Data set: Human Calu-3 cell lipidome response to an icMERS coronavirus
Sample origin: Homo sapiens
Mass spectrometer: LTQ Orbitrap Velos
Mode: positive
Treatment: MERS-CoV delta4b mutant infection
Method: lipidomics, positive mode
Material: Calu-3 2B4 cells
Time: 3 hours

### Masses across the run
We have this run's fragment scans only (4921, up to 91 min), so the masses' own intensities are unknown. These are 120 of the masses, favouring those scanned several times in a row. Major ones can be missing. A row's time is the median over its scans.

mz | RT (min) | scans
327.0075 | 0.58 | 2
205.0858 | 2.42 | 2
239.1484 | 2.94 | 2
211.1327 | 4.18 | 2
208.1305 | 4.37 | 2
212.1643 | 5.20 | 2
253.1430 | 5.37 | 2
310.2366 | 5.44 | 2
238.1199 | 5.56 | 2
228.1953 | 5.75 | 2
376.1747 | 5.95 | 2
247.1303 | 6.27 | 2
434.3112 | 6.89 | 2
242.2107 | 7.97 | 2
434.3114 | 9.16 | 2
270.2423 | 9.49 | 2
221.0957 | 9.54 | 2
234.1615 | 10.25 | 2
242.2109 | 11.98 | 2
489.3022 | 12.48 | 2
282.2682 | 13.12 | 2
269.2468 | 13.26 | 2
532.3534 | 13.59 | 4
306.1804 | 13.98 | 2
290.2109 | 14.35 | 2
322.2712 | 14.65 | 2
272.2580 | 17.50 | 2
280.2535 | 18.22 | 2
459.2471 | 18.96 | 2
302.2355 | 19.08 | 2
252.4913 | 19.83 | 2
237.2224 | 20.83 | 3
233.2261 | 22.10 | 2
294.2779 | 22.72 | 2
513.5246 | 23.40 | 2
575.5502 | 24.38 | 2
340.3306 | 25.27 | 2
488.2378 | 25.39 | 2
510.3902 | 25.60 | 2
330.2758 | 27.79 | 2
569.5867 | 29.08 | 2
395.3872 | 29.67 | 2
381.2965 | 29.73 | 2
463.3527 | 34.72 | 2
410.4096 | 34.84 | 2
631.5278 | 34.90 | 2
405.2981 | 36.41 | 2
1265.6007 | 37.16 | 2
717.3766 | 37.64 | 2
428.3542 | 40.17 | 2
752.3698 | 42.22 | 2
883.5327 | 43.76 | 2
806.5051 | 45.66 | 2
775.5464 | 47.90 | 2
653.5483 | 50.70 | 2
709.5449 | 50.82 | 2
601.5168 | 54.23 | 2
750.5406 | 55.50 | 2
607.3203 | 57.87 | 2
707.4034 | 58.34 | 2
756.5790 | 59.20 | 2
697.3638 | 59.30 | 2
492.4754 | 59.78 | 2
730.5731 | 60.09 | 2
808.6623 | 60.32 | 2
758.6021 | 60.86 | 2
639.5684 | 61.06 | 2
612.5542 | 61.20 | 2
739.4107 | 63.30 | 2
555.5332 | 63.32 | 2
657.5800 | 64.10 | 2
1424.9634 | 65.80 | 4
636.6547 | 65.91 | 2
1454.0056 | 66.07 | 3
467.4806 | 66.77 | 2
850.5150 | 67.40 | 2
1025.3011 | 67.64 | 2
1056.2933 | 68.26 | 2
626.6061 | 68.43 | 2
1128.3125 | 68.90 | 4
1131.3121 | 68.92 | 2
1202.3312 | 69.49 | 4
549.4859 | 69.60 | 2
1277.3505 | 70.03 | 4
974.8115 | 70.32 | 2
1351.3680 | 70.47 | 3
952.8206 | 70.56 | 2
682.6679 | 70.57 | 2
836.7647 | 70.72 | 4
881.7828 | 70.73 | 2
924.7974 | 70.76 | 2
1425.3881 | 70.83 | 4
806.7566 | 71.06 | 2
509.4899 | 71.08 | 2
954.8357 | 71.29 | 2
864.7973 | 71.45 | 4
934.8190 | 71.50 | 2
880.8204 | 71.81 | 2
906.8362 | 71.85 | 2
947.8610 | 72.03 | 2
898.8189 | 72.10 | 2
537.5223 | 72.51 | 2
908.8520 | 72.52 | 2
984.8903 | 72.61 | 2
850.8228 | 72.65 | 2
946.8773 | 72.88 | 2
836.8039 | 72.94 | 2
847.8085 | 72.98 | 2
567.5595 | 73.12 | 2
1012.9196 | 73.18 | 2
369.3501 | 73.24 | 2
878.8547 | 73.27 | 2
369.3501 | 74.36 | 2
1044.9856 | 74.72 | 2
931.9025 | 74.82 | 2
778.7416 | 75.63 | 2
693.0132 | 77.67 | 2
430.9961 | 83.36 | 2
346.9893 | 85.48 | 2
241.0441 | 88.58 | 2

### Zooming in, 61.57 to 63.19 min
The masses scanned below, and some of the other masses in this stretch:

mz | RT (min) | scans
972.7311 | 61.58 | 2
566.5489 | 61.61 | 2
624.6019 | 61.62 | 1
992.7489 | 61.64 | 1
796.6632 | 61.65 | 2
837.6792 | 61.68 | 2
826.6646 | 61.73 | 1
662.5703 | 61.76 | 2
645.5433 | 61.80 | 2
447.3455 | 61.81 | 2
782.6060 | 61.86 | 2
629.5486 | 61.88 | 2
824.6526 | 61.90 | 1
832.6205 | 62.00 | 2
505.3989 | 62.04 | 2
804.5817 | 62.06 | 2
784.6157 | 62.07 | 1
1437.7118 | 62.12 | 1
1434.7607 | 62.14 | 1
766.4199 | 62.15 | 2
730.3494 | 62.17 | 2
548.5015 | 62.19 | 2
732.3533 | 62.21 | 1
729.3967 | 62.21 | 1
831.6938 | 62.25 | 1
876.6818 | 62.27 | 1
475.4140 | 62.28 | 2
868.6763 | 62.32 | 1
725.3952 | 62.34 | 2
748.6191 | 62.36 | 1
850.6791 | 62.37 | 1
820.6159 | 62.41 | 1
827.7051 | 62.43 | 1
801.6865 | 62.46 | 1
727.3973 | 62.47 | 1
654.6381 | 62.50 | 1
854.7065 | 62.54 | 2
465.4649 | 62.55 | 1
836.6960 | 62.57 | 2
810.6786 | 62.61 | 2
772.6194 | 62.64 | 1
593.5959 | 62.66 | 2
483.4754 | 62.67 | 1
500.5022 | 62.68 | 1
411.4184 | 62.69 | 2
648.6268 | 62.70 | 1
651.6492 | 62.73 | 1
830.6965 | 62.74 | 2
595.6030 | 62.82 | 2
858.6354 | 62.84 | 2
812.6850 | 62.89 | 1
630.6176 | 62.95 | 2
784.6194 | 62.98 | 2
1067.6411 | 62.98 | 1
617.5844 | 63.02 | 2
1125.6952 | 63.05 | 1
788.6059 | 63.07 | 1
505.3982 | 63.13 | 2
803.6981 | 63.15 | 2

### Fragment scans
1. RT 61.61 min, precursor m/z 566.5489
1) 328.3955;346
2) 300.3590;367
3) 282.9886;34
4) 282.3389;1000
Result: Ion formula probably C36H72NO3+. Much of the strong signal is not assigned to this ion.

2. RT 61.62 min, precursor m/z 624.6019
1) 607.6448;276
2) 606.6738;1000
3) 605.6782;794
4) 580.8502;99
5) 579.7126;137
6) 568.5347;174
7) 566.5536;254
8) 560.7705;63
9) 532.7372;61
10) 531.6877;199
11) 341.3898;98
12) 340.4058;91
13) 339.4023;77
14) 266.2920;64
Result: Likely inorganic or metal-containing ion. (p = 0.65)

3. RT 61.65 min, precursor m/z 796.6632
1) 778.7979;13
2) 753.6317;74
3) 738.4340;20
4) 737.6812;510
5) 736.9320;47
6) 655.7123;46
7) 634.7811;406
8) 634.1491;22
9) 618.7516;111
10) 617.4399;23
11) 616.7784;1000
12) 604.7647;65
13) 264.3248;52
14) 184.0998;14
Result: Composition C47H90NO8+; not identified further. A better scan would help confirm this. Much of the strong signal is not assigned to this ion.

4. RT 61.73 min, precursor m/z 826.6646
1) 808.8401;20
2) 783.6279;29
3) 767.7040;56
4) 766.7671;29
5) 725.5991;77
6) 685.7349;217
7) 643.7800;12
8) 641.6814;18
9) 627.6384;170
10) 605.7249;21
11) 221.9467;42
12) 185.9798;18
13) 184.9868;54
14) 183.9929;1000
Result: Ion formula probably C48H93NO7P+. (p = 0.80). Class: Glycerophospholipids. A better scan would help confirm this.
Fragment ions: m/z 183.9929 C7H5O4P+•; m/z 725.5991 C47H82O3P+

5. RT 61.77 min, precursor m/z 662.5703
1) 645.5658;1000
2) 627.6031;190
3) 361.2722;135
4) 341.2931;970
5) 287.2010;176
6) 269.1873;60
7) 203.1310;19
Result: Ion formula probably C41H76NO5+. A better scan would help confirm this.

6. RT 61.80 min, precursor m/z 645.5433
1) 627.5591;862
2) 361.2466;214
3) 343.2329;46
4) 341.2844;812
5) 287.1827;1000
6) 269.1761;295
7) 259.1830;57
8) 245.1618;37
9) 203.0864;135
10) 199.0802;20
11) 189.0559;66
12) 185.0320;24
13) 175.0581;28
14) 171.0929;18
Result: Composition C41H73O5+; not identified further. A better scan would help confirm this.

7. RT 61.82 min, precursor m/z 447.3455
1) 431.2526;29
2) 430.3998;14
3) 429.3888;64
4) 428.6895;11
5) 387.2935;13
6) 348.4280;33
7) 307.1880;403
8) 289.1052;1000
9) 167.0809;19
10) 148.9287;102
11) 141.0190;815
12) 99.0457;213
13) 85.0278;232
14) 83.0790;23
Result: Ion formula probably C28H47O4+.

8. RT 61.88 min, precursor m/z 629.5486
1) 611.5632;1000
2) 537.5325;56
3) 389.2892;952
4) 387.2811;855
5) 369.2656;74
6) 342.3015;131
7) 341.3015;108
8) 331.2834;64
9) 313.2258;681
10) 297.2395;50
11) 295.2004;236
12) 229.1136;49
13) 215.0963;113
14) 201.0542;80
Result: Composition C41H73O4+; not identified further. A better scan would help confirm this. Much of the strong signal is not assigned to this ion.

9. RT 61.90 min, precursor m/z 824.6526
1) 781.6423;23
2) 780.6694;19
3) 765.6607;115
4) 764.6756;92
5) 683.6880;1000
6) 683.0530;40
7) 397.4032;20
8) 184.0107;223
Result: Ion formula probably C48H91NO7P+. A better scan would help confirm this.

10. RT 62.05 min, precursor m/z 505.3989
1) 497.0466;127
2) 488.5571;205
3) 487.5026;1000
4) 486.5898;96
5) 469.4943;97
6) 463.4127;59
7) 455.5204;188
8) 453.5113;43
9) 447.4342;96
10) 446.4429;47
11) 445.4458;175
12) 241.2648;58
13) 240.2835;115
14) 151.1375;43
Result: Ion formula probably C30H53N2O4+. A better scan would help confirm this.

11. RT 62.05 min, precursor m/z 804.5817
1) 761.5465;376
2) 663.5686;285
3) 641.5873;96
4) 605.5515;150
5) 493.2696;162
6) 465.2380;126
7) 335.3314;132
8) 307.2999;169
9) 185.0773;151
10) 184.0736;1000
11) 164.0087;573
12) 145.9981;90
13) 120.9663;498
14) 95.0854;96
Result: Ion formula probably C45H84NNaO7P+. (p = 0.74). Class: Glycerophospholipids.
Fragment ions: m/z 95.0854 C7H11+; m/z 145.9981 C2H6NNaO3P+; m/z 164.0087 C2H8NNaO4P+; m/z 307.2999 C21H39O+; m/z 335.3314 C23H43O+; m/z 465.2380 C23H39NaO6P+; m/z 493.2696 C25H43NaO6P+; m/z 605.5515 C39H73O4+; m/z 663.5686 C43H76NaO3+; m/z 761.5465 C43H79NaO7P+ (C2H5N lost)

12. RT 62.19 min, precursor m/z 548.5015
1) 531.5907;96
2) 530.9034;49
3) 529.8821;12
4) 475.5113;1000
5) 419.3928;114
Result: Likely inorganic or metal-containing ion. (p = 0.65)

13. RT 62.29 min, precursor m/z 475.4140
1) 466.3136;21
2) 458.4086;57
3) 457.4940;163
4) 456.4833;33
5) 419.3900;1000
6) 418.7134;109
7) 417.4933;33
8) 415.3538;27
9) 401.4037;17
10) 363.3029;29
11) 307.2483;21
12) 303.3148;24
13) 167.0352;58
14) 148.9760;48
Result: Ion formula probably C31H55O3+. A better scan would help confirm this. (p = 0.75).
Structure candidates for C31H54O3 [M+H]+, most likely first: CC(=O)OCCC(CCC(C)C1CCC2C3CCC4CCCCC4(CO)C3CCC12C)C(C)C 0.04; CCC(CCC(C)C1CCC2C3CCC4CC(OC(=O)CO)CCC4(C)C3CCC12C)C(C)C 0.04; CC=C1CC(OC(=O)OCC)CCC1(C)C1CCC2(C)C(C(C)CCCC(C)C)CCC2C1C 0.03; not listed 0.89
Fragment ions: m/z 419.3900 C28H51O2+ (C3H4O lost)

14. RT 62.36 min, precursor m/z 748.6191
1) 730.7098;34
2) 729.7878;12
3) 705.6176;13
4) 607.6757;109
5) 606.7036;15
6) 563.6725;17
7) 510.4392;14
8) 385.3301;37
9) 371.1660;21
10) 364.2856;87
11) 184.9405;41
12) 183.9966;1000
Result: Ion formula probably C42H87NO7P+. This ion alone may not settle the call. Much of the strong signal is not assigned to this ion.

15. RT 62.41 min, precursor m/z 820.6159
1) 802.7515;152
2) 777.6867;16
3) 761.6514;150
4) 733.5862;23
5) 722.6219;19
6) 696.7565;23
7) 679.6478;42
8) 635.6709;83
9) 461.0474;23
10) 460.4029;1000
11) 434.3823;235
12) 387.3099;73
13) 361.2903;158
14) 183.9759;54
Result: Ion formula probably C48H87NO7P+. (p = 0.76). Class: Glycerophospholipids. A better scan would help confirm this.
Fragment ions: m/z 361.2903 C27H37+

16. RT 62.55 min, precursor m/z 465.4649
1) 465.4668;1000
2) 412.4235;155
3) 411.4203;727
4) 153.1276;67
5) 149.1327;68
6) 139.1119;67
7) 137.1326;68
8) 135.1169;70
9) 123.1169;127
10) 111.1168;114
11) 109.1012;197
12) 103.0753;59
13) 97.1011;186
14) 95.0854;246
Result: Ion formula probably C31H61O2+. This ion alone may not settle the call. (p = 0.54).
Fragment ions: m/z 95.0854 C7H11+; m/z 97.1011 C7H13+; m/z 103.0753 C5H11O2+; m/z 109.1012 C8H13+; m/z 111.1168 C8H15+; m/z 123.1169 C9H15+; m/z 135.1169 C10H15+; m/z 137.1326 C10H17+; m/z 139.1119 C9H15O+; m/z 149.1327 C11H17+; m/z 153.1276 C10H17O+; m/z 411.4203 C27H55O2+ (C4H6 lost); m/z 465.4668 precursor

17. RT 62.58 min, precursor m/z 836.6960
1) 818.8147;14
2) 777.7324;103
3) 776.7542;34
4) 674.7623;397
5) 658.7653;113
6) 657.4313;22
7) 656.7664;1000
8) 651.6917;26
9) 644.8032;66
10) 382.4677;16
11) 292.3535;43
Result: Composition C50H94NO8+; not identified further. A better scan would help confirm this. Much of the strong signal is not assigned to this ion.

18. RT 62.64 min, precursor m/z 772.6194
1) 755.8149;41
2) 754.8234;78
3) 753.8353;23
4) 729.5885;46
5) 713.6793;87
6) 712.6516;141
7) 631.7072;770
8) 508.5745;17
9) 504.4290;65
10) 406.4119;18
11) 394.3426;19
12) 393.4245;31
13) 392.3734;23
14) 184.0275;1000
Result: Ion formula probably C44H87NO7P+. A better scan would help confirm this.

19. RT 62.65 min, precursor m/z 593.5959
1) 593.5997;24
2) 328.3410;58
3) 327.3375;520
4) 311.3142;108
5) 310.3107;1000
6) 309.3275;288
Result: [M+H]+ of C38H76N2O2; probably CCCCCCCCCCCCCCCCCC(=O)NCCNC(=O)CCCCCCCCCCCCCCCCC or a near isomer. (p = 0.75). Class: Fatty Acyls.
Fragment ions: m/z 309.3275 C20H41N2+; m/z 310.3107 C20H40NO+; m/z 327.3375 C20H43N2O+; m/z 593.5997 precursor

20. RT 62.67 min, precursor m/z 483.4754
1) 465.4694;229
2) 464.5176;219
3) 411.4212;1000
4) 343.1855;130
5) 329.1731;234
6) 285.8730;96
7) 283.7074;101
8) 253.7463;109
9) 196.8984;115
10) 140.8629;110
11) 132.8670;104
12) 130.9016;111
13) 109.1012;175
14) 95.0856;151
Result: Ion formula probably C31H63O3+.

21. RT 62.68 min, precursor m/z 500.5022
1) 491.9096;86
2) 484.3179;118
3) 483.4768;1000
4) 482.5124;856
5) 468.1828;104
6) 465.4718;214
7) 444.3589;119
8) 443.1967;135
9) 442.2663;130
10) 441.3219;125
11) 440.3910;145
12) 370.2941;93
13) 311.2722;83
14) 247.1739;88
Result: Ion formula probably C31H66NO3+.

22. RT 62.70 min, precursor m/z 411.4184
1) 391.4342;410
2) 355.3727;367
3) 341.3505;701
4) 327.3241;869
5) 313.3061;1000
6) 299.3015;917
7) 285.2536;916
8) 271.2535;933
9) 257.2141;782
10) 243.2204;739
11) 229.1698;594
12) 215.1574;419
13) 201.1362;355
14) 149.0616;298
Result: Ion formula probably C27H55O2+. A better scan would help confirm this. Much of the strong signal is not assigned to this ion.

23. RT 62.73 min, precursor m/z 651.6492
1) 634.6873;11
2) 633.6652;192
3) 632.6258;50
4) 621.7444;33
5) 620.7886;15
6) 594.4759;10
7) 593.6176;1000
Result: Likely inorganic or metal-containing ion. (p = 0.65)

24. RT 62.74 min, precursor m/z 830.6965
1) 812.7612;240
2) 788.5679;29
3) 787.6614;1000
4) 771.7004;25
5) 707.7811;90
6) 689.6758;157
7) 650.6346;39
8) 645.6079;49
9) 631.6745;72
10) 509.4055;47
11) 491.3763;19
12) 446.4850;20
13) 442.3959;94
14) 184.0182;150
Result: Composition C48H97NO7P+; not identified further. (p = 0.91). Class: Glycerophospholipids. A better scan would help confirm this.
Fragment ions: m/z 631.6745 C44H87O+; m/z 787.6614 C46H92O7P+ (C2H5N lost)

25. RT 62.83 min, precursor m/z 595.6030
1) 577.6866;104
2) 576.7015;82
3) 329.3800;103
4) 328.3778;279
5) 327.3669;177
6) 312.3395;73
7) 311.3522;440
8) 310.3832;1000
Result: Ion formula probably C38H77N2O2+. The selected precursor is its M+2 isotope peak.

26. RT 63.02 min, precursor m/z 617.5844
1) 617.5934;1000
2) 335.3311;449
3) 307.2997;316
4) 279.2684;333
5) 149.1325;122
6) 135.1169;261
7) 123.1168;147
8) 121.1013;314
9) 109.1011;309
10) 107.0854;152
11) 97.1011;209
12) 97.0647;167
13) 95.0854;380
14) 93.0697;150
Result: Ion formula probably C41H77O3+. A better scan would help confirm this. (p = 0.69).
Fragment ions: m/z 93.0697 C7H9+; m/z 95.0854 C7H11+; m/z 97.0647 C6H9O+; m/z 97.1011 C7H13+; m/z 107.0854 C8H11+; m/z 109.1011 C8H13+; m/z 121.1013 C9H13+; m/z 123.1168 C9H15+; m/z 135.1169 C10H15+; m/z 149.1325 C11H17+; m/z 279.2684 C19H35O+; m/z 307.2997 C21H39O+; m/z 335.3311 C23H43O+; m/z 617.5934 precursor

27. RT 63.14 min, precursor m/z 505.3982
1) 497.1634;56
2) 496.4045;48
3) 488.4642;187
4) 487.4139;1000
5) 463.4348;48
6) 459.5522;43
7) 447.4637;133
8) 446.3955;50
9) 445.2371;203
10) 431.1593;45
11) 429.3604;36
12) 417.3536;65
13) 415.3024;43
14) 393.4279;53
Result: Ion formula probably C30H53N2O4+. A better scan would help confirm this.

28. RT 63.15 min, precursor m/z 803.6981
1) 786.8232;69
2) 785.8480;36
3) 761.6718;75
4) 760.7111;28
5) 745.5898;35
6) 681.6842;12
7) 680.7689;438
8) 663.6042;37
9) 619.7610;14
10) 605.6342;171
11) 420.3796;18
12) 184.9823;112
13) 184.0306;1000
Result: Composition C46H96N2O6P+; not identified further. A better scan would help confirm this.

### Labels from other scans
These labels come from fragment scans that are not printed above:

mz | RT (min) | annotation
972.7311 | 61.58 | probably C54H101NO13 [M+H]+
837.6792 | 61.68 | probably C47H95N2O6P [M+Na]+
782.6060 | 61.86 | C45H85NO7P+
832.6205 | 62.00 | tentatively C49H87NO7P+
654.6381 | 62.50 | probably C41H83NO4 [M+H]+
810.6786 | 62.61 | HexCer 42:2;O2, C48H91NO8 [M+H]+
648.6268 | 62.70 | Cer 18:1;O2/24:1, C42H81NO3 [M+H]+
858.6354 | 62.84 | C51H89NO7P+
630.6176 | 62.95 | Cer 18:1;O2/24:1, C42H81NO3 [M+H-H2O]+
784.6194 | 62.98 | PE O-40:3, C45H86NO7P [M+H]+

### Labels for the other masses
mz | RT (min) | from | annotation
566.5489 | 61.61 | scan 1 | tentatively C36H72NO3+ (the spectrum may be mixed)
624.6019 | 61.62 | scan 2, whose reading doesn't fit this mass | no label
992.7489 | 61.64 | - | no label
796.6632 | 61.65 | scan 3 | probably C47H90NO8+ (the spectrum may be mixed)
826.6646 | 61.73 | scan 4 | tentatively C48H93NO7P+
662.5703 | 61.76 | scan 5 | tentatively C41H76NO5+
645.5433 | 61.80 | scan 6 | probably C41H73O5+
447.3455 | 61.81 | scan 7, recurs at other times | tentatively C28H47O4+ (perhaps background, or a peak's tail)
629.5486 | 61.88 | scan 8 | probably C41H73O4+ (the spectrum may be mixed)
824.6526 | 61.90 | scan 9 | tentatively C48H91NO7P+
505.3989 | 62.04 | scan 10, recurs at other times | tentatively C30H53N2O4+ (perhaps background, or a peak's tail)
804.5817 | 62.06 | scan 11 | tentatively C45H84NNaO7P+
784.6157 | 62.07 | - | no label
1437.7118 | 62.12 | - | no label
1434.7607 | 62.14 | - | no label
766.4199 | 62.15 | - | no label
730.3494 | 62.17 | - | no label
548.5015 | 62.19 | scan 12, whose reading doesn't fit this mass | no label
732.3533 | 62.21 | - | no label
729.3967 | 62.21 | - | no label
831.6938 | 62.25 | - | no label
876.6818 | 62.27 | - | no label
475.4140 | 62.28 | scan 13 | tentatively C31H55O3+
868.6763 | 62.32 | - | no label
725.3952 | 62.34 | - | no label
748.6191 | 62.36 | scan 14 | tentatively C42H87NO7P+ (the spectrum may be mixed)
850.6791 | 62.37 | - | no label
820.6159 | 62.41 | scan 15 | tentatively C48H87NO7P+
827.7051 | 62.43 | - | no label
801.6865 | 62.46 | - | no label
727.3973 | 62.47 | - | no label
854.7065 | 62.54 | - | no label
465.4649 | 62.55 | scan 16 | tentatively C31H61O2+
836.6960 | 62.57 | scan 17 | probably C50H94NO8+ (the spectrum may be mixed)
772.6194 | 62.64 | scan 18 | tentatively C44H87NO7P+
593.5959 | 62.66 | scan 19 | likely CCCCCCCCCCCCCCCCCC(=O)NCCNC(=O)CCCCCCCCCCCCCCCCC or an isomer, C38H76N2O2 [M+H]+, usually a lab contaminant
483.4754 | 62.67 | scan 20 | tentatively C31H63O3+
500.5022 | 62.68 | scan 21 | tentatively C31H66NO3+
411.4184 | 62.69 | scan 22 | tentatively C27H55O2+ (the spectrum may be mixed)
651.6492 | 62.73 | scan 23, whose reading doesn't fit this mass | no label
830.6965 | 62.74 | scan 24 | probably C48H97NO7P+
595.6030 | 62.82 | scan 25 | perhaps an isotope peak of C38H77N2O2+
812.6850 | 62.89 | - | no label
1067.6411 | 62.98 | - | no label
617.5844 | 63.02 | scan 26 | tentatively C41H77O3+
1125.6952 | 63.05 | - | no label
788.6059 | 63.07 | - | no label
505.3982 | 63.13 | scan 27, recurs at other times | tentatively C30H53N2O4+ (perhaps background, or a peak's tail)
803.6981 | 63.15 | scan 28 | probably C46H96N2O6P+